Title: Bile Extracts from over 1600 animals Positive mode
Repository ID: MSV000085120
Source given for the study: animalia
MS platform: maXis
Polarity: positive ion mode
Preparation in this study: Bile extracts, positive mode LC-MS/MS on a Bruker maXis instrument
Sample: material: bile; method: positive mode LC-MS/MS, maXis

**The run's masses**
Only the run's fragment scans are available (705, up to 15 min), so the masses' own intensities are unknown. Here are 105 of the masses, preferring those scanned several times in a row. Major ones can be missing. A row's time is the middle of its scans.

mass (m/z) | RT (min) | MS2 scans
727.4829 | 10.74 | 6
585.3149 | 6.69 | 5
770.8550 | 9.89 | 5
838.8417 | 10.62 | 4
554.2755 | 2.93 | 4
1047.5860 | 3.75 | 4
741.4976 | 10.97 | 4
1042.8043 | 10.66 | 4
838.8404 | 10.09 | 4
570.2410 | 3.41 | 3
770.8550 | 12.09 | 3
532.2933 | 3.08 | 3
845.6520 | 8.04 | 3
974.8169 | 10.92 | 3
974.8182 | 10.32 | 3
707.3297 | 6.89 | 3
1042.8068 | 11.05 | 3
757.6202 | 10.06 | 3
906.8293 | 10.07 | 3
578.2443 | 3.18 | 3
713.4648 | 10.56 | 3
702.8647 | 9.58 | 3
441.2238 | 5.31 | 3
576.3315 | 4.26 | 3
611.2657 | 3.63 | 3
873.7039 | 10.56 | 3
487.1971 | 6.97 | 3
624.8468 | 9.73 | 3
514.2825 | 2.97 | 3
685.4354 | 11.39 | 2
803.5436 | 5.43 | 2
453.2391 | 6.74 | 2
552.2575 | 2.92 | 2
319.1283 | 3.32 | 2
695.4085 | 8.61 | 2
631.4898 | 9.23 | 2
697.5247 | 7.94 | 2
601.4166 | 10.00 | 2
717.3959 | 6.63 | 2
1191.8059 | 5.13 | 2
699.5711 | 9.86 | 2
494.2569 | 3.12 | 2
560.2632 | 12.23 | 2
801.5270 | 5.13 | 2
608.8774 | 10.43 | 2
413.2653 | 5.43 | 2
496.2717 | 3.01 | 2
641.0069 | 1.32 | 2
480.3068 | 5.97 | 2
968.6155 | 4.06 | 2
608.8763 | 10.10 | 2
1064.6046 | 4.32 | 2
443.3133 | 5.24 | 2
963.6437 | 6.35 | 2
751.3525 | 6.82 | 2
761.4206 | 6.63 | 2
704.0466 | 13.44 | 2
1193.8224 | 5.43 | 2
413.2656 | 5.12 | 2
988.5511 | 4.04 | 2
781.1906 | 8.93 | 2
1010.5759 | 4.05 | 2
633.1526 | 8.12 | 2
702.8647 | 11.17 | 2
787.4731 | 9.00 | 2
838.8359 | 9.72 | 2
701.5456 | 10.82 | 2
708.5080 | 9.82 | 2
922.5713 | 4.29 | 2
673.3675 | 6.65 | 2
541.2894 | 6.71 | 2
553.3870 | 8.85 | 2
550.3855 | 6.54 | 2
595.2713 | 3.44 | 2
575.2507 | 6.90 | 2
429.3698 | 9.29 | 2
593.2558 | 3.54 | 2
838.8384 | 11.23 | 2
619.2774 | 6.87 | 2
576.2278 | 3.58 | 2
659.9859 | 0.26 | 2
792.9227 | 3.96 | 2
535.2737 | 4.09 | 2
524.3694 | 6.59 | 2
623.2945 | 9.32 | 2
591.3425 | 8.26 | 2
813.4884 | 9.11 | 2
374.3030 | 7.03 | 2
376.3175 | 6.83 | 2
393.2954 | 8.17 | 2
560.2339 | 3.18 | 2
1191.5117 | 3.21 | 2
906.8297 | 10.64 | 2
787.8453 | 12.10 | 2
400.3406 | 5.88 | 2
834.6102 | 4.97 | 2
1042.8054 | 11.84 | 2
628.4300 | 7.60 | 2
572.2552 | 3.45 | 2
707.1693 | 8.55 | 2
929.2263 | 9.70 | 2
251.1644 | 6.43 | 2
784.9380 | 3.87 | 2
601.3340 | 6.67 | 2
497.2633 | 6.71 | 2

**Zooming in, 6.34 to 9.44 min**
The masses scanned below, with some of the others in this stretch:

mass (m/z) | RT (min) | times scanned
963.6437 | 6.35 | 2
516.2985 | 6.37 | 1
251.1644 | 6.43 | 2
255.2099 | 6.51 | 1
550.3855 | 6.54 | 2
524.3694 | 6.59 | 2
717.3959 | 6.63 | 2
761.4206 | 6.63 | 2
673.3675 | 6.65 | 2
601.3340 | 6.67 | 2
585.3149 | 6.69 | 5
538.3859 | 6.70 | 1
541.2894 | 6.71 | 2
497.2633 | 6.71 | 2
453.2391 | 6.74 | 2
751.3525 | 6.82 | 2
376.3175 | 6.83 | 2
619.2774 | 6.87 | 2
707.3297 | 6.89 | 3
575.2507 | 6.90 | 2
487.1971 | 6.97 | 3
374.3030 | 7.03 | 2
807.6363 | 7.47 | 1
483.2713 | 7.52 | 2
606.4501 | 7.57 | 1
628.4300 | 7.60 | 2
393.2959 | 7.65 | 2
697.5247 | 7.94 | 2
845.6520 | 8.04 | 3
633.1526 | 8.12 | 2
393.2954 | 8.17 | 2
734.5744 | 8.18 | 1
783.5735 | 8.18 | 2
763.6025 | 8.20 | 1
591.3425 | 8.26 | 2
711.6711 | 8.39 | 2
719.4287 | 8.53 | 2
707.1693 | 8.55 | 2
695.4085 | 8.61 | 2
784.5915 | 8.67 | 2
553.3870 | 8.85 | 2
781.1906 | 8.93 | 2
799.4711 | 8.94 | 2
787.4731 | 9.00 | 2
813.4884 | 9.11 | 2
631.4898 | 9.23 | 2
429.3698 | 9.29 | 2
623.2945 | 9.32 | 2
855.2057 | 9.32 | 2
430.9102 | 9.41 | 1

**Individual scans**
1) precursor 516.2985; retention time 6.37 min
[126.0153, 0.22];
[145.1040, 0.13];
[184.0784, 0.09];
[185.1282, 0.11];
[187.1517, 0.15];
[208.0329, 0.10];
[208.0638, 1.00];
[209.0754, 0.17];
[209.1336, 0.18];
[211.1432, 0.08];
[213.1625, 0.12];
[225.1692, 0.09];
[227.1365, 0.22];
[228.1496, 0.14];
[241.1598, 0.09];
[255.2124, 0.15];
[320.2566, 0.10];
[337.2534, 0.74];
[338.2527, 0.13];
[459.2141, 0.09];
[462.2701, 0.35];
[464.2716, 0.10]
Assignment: C26H46NO7S+; most likely C26H45NO7S as [M+H]+. No structure assigned. Estimated probability 0.99.
Peak formulas, by exact mass:
  m/z 462.2701 C26H40NO4S+
  m/z 338.2527 C20H36NOS+
  m/z 337.2534 C24H33O+
  m/z 255.2124 C19H27+
  m/z 241.1598 C17H21O+
  m/z 225.1692 C14H25S+
  m/z 209.1336 C16H17+
  m/z 208.0638 C7H14NO4S+
  m/z 187.1517 C11H23S+
  m/z 126.0153 C6H6OS+•
Possible structures for C26H45NO7S [M+H]+ (probability):
  CC(CCC(=O)NCCS(=O)(=O)O)C1C(O)CC2C3C(O)CC4CC(O)CCC4(C)C3CCC21C, p=0.20
  CC(CCC(=O)NCCS(=O)(=O)O)C1CCC2C3(O)CCC4CC(O)CCC4(C)C3CC(O)C12C, p=0.08
  CC(CCC(=O)NCCS(=O)(=O)O)C1CCC2C3C(O)CC4CC(O)CCC4(C)C3(O)CCC12C, p=0.03
  something else, p=0.69

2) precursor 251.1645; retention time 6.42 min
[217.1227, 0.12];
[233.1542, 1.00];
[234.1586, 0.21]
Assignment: C15H23O3+; most likely C15H22O3 as [M+H]+. No structure assigned. Estimated probability 0.97. Likely class: Benzene and substituted derivatives.
Peak formulas, by exact mass:
  m/z 233.1542 C15H21O2+
  m/z 217.1227 C14H17O2+
Possible structures for C15H22O3 [M+H]+ (probability):
  3,5-ditert-butyl-2-hydroxybenzoic acid, CC(C)(C)c1cc(C(=O)O)c(O)c(C(C)(C)C)c1, p=0.08
  3,5-Di-Tert-Butyl-4-Hydroxybenzoic Acid, CC(C)(C)c1cc(C(=O)O)cc(C(C)(C)C)c1O, p=0.06
  something else, p=0.86

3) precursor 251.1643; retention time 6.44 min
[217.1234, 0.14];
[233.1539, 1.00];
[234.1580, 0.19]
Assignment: C15H23O3+; most likely C15H22O3 as [M+H]+. No structure assigned. Estimated probability 0.97. Likely class: Benzene and substituted derivatives.
Peak formulas, by exact mass:
  m/z 233.1539 C15H21O2+
  m/z 217.1234 C14H17O2+
Possible structures for C15H22O3 [M+H]+ (probability):
  3,5-ditert-butyl-2-hydroxybenzoic acid, CC(C)(C)c1cc(C(=O)O)c(O)c(C(C)(C)C)c1, p=0.08
  3,5-Di-Tert-Butyl-4-Hydroxybenzoic Acid, CC(C)(C)c1cc(C(=O)O)cc(C(C)(C)C)c1O, p=0.06
  something else, p=0.86

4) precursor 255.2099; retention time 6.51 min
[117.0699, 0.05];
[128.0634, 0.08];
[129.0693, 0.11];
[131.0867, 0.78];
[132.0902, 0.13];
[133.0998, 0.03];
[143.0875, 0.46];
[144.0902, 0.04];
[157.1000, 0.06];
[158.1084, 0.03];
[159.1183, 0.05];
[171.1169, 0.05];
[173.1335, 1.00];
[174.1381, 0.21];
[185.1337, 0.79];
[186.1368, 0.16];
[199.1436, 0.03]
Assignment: Composition C19H27+; not identified further. Estimated probability 0.99.
Peak formulas, by exact mass:
  m/z 185.1337 C14H17+
  m/z 173.1335 C13H17+
  m/z 171.1169 C13H15+
  m/z 159.1183 C12H15+
  m/z 143.0875 C11H11+
  m/z 131.0867 C10H11+
  m/z 117.0699 C9H9+

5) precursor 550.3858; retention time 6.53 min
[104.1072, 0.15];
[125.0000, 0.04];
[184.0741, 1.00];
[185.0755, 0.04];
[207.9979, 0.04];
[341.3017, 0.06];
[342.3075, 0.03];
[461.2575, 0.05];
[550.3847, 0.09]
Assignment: LPC 20:1, C28H56NO7P, [M+H]+; lysophosphatidylcholine by its class-specific fragments. The chain is known only by its carbons and double bonds.
Peak formulas, by exact mass:
  m/z 550.3847 precursor
  m/z 184.0741 C5H15NO4P+
  m/z 125.0000 C2H6O4P+
  m/z 104.1072 C5H14NO+

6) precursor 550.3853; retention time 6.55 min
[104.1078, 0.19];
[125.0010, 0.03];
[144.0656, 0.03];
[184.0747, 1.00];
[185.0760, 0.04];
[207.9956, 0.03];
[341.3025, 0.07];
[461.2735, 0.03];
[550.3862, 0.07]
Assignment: Fragments are those of a lysophosphatidylcholine. Mass fits LPC 20:1, C28H56NO7P, as [M+H]+. The chain is known only by its carbons and double bonds.
Peak formulas, by exact mass:
  m/z 550.3862 precursor
  m/z 184.0747 C5H15NO4P+
  m/z 104.1078 C5H14NO+

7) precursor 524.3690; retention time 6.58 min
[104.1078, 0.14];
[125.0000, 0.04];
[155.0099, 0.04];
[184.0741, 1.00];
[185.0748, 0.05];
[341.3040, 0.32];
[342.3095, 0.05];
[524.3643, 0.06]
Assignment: Lipid: LPC 18:0 (C26H54NO7P, [M+H]+). Branching and the place of the chain on the backbone are not determined.
Peak formulas, by exact mass:
  m/z 184.0741 C5H15NO4P+
  m/z 104.1078 C5H14NO+

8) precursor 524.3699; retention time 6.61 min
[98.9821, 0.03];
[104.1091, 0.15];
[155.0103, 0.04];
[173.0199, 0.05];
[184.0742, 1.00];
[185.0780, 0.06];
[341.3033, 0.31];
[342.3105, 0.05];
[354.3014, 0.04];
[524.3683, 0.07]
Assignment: Fragments are those of a lysophosphatidylcholine. Mass fits LPC 18:0, C26H54NO7P, as [M+H]+. Branching and the place of the chain on the backbone are not determined.
Peak formulas, by exact mass:
  m/z 524.3683 precursor
  m/z 354.3014 C21H40NO3+
  m/z 184.0742 C5H15NO4P+
  m/z 155.0103 C3H8O5P+

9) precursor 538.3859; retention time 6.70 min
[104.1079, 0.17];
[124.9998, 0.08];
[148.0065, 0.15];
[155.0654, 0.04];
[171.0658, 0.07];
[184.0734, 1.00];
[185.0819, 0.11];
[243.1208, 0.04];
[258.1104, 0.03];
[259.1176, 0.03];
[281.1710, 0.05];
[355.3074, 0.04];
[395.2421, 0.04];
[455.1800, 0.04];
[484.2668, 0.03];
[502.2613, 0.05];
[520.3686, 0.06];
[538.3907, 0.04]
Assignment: lysophosphatidylcholine; LPC 19:0; C27H56NO7P; [M+H]+.
Peak formulas, by exact mass:
  m/z 538.3907 precursor
  m/z 185.0819 C9H13O4+
  m/z 184.0734 C5H15NO4P+
  m/z 171.0658 C8H11O4+
  m/z 124.9998 C2H6O4P+
  m/z 104.1079 C5H14NO+

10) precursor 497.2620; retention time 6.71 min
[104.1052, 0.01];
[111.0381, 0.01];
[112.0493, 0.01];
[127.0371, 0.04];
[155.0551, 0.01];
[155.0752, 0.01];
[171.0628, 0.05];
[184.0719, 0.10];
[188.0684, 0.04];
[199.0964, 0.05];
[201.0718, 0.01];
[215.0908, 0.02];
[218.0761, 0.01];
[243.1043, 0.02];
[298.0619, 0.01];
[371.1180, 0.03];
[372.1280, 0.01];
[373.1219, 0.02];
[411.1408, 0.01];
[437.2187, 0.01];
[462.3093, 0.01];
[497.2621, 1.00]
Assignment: Unknown.

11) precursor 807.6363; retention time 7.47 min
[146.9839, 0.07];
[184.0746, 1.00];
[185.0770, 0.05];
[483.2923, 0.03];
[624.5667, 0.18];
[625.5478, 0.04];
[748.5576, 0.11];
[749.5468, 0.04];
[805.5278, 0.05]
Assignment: Ion formula probably C45H89N2NaO6P+. Estimated probability 0.65.

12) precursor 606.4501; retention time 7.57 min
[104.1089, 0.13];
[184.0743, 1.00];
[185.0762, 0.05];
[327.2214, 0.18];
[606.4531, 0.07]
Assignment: LPC 24:1, C32H64NO7P, [M+H]+; lysophosphatidylcholine by its class-specific fragments. The chain is known only by its carbons and double bonds.
Peak formulas, by exact mass:
  m/z 606.4531 precursor
  m/z 327.2214 C21H29NO2+•
  m/z 184.0743 C5H15NO4P+

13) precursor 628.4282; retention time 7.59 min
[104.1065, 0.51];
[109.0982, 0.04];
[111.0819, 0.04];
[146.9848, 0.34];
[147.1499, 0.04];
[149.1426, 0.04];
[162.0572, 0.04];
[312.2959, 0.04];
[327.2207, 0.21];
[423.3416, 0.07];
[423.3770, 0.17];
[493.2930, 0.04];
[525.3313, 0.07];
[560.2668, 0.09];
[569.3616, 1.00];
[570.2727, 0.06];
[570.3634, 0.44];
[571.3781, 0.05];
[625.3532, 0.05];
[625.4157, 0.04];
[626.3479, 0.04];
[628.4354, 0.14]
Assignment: Elutes with scan 12, and the two masses fit one molecule, C32H64NO7P, as [M+H]+ there and [M+Na]+ here. [M+Na]+ of LPC 24:1, C32H64NO7P. Estimated probability 0.92.
Peak formulas, by exact mass:
  m/z 628.4354 precursor
  m/z 571.3781 C29H57NaO7P+
  m/z 569.3616 C29H55NaO7P+
  m/z 525.3313 C27H51NaO6P+
  m/z 146.9848 C4H4O4P+
  m/z 111.0819 C7H11O+

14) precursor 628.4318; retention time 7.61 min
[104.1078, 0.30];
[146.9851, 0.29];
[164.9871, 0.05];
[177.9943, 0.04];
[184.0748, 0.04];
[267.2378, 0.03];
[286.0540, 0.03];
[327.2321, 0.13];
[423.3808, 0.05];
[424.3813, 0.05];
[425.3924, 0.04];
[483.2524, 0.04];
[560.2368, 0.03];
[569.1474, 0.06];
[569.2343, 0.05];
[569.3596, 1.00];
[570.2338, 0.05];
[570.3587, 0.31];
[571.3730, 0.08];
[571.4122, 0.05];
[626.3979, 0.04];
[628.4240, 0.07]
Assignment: Comes out with scan 12, and together they fit one molecule, C32H64NO7P, as [M+H]+ there and [M+Na]+ here. [M+Na]+ of LPC 24:1, C32H64NO7P. Estimated probability 0.93.
Peak formulas, by exact mass:
  m/z 570.3587 C28H54NNaO7P+
  m/z 569.3596 C29H55NaO7P+
  m/z 423.3808 C25H52NaO3+
  m/z 146.9851 C4H4O4P+
  m/z 104.1078 C5H14NO+

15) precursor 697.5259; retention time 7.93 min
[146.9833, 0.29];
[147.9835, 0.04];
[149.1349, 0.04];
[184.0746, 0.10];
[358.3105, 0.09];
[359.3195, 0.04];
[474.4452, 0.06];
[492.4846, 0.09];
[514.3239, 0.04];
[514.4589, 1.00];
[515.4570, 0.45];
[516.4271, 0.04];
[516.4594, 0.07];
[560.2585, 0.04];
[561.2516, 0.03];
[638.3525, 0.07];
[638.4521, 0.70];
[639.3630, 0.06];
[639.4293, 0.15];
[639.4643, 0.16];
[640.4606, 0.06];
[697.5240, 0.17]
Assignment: C37H75N2NaO6P+; most likely C37H75N2O6P as [M+Na]+. No structure assigned. Estimated probability 0.95.
Peak formulas, by exact mass:
  m/z 697.5240 precursor
  m/z 638.4521 C34H66NNaO6P+
  m/z 515.4570 C31H60N2NaO2+
  m/z 146.9833 C2H5NaO4P+

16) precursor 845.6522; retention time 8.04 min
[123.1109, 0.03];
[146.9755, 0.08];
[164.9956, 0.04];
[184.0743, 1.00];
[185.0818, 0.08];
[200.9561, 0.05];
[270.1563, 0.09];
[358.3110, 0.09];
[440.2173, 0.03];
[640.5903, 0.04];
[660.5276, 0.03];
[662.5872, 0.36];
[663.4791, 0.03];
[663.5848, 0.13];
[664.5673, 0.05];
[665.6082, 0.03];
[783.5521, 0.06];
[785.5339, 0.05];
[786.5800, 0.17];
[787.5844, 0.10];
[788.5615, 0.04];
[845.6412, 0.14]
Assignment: Ion formula probably C48H91N2NaO6P+. Estimated probability 0.85.
Peak formulas, by exact mass:
  m/z 786.5800 C45H82NNaO6P+
  m/z 200.9561 C4H3NaO6P+

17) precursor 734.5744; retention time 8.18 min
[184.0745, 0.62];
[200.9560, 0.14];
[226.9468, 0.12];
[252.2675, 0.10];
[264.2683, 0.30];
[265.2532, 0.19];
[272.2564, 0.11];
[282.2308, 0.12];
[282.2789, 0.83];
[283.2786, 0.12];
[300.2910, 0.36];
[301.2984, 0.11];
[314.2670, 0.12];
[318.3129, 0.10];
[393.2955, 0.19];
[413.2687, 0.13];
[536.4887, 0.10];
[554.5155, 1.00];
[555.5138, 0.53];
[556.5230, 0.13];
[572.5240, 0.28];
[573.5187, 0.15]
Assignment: Precursor loses C6H10O5 to 572.5240, C6H12O6 to 554.5155.

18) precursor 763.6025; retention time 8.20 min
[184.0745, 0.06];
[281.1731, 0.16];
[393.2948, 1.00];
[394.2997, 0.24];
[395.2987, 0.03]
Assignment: Ion formula probably C44H84NaO8+. This ion alone may not settle the call.

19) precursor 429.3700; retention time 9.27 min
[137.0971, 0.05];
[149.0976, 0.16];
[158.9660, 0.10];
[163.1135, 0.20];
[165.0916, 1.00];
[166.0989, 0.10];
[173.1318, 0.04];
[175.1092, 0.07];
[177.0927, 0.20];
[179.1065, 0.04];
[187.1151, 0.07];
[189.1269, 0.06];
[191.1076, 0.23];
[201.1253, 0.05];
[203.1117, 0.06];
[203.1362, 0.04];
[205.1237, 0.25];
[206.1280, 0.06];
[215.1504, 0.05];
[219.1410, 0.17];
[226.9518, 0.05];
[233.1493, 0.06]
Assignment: Composition C29H49O2+; not identified further. Estimated probability 0.98. Likely class: Prenol lipids.
Peak formulas, by exact mass:
  m/z 205.1237 C13H17O2+
  m/z 191.1076 C12H15O2+
  m/z 177.0927 C11H13O2+
  m/z 166.0989 C10H14O2+•
  m/z 165.0916 C10H13O2+
  m/z 163.1135 C11H15O+
  m/z 149.0976 C10H13O+
  m/z 137.0971 C9H13O+
Possible structures for C29H48O2 [M+H]+ (probability):
  Cc1c(C)c2c(c(C)c1O)CCC(C)(C=CCC(C)CCCC(C)CCCC(C)C)O2, p=0.26
  something else, p=0.74

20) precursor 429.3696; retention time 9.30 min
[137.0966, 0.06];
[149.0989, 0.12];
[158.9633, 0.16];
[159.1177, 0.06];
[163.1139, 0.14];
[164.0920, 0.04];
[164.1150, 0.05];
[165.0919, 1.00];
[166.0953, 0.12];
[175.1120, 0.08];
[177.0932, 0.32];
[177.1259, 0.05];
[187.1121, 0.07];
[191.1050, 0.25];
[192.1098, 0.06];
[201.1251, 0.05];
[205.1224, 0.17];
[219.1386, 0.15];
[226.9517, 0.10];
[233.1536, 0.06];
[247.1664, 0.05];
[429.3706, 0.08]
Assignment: Composition C29H49O2+; not identified further. Estimated probability 0.98. Likely class: Prenol lipids.
Peak formulas, by exact mass:
  m/z 429.3706 precursor
  m/z 233.1536 C15H21O2+
  m/z 219.1386 C14H19O2+
  m/z 205.1224 C13H17O2+
  m/z 187.1121 C13H15O+
  m/z 177.0932 C11H13O2+
  m/z 175.1120 C12H15O+
  m/z 165.0919 C10H13O2+
  m/z 163.1139 C11H15O+
  m/z 159.1177 C12H15+
  m/z 137.0966 C9H13O+
Possible structures for C29H48O2 [M+H]+ (probability):
  Cc1c(C)c2c(c(C)c1O)CCC(C)(C=CCC(C)CCCC(C)CCCC(C)C)O2, p=0.26
  something else, p=0.74

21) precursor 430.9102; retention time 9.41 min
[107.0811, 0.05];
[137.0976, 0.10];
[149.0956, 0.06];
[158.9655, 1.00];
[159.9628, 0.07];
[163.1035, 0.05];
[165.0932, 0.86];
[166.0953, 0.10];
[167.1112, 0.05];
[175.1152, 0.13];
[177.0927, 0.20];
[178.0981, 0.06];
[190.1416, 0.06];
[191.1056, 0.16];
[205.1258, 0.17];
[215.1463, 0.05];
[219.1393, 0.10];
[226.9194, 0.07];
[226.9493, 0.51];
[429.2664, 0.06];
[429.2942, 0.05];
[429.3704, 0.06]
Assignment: Likely salt cluster ion. This scan alone may not settle the call. Estimated probability 0.55.

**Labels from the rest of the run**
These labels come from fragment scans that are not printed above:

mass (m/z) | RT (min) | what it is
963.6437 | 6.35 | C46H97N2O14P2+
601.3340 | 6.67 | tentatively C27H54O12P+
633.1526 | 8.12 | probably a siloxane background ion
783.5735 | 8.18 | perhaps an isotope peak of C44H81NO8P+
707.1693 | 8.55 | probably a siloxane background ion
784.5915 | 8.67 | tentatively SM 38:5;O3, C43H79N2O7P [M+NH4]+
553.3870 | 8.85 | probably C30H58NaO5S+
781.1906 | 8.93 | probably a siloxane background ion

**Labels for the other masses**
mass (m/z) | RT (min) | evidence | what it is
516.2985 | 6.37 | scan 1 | probably C26H45NO7S [M+H]+
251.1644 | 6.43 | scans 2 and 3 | probably C15H22O3 [M+H]+
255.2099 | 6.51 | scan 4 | C19H27+
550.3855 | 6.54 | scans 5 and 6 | LPC 20:1, C28H56NO7P [M+H]+
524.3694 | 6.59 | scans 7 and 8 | LPC 18:0, C26H54NO7P [M+H]+
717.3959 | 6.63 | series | likely a PEG-type polymer or detergent, in a series with steps of C2H4O
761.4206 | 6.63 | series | likely a PEG-type polymer or detergent, in a series with steps of C2H4O
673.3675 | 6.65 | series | likely a PEG-type polymer or detergent, in a series with steps of C2H4O
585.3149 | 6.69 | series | likely a PEG-type polymer or detergent, in a series with steps of C2H4O
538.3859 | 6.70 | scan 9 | LPC 19:0, C27H56NO7P [M+H]+
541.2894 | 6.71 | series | likely a PEG-type polymer or detergent, in a series with steps of C2H4O
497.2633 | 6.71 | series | likely a PEG-type polymer or detergent, in a series with steps of C2H4O
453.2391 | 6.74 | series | likely a PEG-type polymer or detergent, in a series with steps of C2H4O
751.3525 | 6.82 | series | likely a PEG-type polymer or detergent, in a series with steps of C2H4O
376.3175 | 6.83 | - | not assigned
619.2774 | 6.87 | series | likely a PEG-type polymer or detergent, in a series with steps of C2H4O
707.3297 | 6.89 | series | likely a PEG-type polymer or detergent, in a series with steps of C2H4O
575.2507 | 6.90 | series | likely a PEG-type polymer or detergent, in a series with steps of C2H4O
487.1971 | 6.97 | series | likely a PEG-type polymer or detergent, in a series with steps of C2H4O
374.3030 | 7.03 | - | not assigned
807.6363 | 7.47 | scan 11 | tentatively C45H89N2NaO6P+
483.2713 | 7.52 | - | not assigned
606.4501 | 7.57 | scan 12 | LPC 24:1, C32H64NO7P [M+H]+
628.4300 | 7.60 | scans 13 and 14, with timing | probably [M+Na]+ of the molecule that gives 606.4501 (LPC 24:1)
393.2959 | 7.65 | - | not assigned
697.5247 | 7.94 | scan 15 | probably C37H75N2O6P [M+Na]+
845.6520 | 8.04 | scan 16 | tentatively C48H91N2NaO6P+
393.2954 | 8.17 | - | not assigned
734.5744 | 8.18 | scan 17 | not assigned
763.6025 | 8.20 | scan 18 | tentatively C44H84NaO8+
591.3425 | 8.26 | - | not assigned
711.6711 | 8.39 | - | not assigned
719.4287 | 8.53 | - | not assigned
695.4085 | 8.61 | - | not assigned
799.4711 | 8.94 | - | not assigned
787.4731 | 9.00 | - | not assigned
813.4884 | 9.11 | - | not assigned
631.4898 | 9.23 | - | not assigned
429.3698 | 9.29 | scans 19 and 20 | C29H49O2+
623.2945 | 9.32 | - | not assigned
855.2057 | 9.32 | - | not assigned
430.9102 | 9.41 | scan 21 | probably a salt cluster ion

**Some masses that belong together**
- At 7.57 min, 2 masses probably come from one molecule, LPC 24:1 (C32H64NO7P): 606.4501 [M+H]+ and 628.4300 [M+Na]+.